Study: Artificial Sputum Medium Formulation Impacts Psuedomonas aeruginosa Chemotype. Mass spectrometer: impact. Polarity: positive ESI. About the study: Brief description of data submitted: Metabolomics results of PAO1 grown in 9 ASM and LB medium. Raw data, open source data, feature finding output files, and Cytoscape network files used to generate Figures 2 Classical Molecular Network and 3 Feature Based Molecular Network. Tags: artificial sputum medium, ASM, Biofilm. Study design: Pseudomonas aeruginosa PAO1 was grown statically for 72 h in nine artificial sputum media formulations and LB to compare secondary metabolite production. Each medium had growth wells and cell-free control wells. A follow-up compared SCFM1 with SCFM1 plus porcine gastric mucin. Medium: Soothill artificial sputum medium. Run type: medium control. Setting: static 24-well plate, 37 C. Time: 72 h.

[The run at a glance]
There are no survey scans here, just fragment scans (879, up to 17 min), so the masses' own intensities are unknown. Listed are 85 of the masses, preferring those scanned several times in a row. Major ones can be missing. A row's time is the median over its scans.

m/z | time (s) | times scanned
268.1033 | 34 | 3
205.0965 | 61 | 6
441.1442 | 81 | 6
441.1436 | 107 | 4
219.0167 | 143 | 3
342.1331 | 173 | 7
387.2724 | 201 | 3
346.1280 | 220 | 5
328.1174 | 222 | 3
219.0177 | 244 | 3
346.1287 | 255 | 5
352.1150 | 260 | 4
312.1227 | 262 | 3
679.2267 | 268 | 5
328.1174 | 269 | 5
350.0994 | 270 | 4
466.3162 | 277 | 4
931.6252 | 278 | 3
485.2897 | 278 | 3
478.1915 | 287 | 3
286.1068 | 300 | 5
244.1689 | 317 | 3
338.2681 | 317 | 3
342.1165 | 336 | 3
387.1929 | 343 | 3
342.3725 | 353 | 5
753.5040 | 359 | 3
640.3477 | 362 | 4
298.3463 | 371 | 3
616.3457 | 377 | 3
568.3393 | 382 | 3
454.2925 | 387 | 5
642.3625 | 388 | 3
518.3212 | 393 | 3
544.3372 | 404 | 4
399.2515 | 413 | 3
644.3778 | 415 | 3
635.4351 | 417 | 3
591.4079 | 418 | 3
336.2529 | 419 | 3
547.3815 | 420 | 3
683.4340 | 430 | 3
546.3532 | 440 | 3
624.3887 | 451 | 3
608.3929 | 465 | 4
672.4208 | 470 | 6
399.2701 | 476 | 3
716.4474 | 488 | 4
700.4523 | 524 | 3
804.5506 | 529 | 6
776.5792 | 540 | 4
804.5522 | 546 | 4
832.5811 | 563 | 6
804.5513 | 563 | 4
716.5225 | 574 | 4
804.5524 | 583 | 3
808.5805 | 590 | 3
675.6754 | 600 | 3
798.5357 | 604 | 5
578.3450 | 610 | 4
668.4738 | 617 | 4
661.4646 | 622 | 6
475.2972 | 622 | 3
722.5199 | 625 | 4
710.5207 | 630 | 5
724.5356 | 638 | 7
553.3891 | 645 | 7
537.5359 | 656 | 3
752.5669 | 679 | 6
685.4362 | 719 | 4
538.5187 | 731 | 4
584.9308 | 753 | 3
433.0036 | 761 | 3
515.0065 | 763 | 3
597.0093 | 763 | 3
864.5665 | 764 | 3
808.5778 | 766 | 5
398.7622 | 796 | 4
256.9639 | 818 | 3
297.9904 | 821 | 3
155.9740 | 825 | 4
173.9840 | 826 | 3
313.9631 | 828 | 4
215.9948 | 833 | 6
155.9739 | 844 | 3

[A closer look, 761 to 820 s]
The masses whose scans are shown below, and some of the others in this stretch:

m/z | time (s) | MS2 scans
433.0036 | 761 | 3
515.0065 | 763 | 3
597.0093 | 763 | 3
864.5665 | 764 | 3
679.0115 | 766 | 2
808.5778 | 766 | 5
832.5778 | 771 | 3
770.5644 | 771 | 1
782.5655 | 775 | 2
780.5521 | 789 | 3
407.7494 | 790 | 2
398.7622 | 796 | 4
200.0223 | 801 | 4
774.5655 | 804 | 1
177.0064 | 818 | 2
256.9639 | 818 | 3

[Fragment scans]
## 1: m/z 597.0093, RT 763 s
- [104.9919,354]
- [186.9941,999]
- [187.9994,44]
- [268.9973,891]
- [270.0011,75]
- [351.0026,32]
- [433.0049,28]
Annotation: Probably not a sample metabolite as such: salt cluster ion, C14H21O14Na8+. (p = 0.85)

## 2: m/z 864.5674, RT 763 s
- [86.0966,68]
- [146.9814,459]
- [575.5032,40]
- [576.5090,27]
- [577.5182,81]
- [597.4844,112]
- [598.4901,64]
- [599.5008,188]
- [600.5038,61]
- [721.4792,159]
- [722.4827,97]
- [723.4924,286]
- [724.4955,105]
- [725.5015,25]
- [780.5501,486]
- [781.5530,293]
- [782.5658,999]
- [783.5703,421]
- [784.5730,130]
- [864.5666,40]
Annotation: Tentative composition C46H84NNaO10P+. This ion alone may not settle the call. (p = 0.67)

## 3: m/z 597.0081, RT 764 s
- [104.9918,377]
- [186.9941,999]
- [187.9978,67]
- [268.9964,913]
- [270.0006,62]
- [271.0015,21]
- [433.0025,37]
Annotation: Probably not a sample metabolite as such: salt cluster ion, C14H21O14Na8+. (p = 0.85)

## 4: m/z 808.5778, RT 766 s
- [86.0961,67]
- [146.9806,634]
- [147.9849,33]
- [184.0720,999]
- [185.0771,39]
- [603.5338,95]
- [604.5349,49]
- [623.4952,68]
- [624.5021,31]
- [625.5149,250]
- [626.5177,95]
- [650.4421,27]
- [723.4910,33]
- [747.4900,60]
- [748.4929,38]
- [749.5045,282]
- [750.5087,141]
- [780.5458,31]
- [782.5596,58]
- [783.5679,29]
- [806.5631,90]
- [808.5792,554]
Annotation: A weak lead: PC 38:6, C46H80NO8P, [M+H]+. What was isolated is the M+2 isotope of that ion. (p = 0.51)

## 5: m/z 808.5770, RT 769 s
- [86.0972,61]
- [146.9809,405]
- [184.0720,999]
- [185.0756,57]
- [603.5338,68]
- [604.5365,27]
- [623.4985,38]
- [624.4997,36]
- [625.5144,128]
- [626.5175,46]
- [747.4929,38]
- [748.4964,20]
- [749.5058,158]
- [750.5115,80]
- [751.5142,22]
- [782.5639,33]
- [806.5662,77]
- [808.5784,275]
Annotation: Tentative composition C46H81NO8P+. What was isolated is the M+2 isotope of that ion. (p = 0.64)

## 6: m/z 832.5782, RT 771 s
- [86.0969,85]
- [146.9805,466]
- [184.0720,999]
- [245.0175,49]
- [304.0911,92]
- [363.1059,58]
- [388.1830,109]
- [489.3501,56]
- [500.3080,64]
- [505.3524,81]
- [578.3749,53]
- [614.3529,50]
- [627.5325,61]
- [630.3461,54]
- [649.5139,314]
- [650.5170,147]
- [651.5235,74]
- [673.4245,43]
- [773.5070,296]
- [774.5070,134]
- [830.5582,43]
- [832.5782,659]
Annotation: Tentative composition C46H84NNaO8P+. A better scan would help confirm this. (p = 0.66)

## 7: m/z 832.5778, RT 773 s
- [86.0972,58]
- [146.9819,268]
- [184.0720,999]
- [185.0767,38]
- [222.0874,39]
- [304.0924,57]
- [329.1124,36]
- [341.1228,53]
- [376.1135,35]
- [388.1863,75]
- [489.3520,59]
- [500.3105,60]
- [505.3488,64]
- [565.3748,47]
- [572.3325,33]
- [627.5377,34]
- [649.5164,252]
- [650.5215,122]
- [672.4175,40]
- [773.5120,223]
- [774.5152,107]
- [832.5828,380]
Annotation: Tentative composition C46H84NNaO8P+. A better scan would help confirm this. (p = 0.68)

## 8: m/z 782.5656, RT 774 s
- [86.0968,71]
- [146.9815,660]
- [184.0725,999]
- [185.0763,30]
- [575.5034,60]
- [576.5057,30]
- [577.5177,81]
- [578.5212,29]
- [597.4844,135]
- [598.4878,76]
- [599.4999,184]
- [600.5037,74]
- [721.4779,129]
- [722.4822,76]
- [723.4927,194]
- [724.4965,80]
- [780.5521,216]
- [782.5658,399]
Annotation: Fragments: 723.4927 C41H72O8P+, 577.5177 C37H69O4+, 86.0968 C5H12N+. Tentative composition C44H81NO8P+. (p = 0.70)

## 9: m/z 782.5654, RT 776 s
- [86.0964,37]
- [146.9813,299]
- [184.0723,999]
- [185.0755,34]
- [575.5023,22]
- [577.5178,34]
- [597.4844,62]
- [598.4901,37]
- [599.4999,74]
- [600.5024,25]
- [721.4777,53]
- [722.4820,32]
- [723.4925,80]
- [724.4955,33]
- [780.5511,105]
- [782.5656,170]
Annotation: Tentative composition C44H81NO8P+. (p = 0.70) Likely class: Glycerophospholipids.

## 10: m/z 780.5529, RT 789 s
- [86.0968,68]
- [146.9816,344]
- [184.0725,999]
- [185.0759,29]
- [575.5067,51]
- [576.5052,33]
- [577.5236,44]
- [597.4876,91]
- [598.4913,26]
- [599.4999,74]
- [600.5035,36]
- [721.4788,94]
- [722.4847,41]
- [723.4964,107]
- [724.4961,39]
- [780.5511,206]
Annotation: Fragments: 721.4788 C39H71NaO8P+, 599.4999 C37H68NaO4+, 146.9816 C2H5NaO4P+, 86.0968 C5H12N+. Tentative composition C42H80NNaO8P+. (p = 0.62) Likely class: Glycerophospholipids.

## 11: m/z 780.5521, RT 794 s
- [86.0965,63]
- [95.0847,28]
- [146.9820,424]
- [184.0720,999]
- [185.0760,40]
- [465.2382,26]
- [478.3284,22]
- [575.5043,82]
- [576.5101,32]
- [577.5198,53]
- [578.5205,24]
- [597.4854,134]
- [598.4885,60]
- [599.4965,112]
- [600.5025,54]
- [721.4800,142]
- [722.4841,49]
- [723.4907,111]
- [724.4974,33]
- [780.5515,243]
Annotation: Fragment formulas: 721.4800 C39H71NaO8P+, 146.9820 C2H5NaO4P+. Tentative composition C42H80NNaO8P+. (p = 0.62) Likely class: Glycerophospholipids.

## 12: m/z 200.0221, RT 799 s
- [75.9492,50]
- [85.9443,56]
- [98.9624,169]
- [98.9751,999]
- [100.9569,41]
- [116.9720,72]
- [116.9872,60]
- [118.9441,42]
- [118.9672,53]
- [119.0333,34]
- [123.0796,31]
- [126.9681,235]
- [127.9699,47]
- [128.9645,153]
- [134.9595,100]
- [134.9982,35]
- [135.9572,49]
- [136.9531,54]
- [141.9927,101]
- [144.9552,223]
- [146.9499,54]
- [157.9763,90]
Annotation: Reads as inorganic or metal-containing ion. (p = 0.80)

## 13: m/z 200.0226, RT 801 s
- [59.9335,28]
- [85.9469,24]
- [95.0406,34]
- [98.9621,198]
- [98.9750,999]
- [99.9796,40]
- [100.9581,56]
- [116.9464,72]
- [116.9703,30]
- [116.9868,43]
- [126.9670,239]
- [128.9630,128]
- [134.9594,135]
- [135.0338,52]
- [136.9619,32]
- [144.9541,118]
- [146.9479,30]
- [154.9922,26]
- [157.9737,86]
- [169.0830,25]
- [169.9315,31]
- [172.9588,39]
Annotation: Reads as inorganic or metal-containing ion. (p = 0.80)

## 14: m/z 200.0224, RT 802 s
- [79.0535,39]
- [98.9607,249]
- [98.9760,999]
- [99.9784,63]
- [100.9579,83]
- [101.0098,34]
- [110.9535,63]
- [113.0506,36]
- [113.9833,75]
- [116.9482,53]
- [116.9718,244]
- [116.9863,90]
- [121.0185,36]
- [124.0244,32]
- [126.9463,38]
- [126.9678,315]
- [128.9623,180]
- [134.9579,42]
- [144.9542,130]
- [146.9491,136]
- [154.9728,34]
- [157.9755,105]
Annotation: Reads as inorganic or metal-containing ion. (p = 0.80)

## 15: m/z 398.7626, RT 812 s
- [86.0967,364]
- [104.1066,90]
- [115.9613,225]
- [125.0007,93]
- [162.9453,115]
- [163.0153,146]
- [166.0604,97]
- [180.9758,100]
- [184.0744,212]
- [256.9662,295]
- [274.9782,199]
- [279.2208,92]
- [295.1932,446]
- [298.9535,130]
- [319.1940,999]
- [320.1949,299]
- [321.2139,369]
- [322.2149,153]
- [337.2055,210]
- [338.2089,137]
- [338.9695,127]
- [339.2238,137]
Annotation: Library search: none. Formula: undetermined. Low-mass fragments fit 104.1066 C5H14NO+, 86.0967 C5H12N+.

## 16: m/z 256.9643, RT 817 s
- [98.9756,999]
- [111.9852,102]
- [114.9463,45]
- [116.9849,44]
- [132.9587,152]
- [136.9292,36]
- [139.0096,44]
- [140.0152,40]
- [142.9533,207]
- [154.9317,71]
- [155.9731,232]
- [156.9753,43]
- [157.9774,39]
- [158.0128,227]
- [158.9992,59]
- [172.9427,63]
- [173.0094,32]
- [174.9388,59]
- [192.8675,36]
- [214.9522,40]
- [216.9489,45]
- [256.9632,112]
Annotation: Reads as inorganic or metal-containing ion. (p = 0.80)

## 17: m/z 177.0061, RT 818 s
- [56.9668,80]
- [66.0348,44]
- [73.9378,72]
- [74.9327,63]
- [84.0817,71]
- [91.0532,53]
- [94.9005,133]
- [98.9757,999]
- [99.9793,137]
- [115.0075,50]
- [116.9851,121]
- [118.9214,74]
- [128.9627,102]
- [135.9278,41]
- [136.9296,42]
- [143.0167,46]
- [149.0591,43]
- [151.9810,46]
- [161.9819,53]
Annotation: Reads as inorganic or metal-containing ion. (p = 0.65)

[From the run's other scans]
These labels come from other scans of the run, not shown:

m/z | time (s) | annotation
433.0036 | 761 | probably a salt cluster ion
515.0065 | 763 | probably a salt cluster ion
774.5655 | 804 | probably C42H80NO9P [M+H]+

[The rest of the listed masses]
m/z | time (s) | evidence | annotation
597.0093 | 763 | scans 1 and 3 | probably a salt cluster ion
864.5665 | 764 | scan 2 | tentatively C46H84NNaO10P+
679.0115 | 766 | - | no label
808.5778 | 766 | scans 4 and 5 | perhaps an isotope peak of C46H81NO8P+
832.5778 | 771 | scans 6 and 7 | tentatively C46H84NNaO8P+
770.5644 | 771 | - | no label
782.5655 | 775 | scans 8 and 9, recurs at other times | tentatively C44H81NO8P+ (perhaps background, or a peak's tail)
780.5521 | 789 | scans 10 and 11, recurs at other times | tentatively C42H80NNaO8P+ (perhaps background, or a peak's tail)
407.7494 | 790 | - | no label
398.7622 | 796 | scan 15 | no label
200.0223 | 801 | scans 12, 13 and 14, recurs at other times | probably an inorganic or metal-containing ion (perhaps background, or a peak's tail)
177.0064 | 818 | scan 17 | probably an inorganic or metal-containing ion
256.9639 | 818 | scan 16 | probably an inorganic or metal-containing ion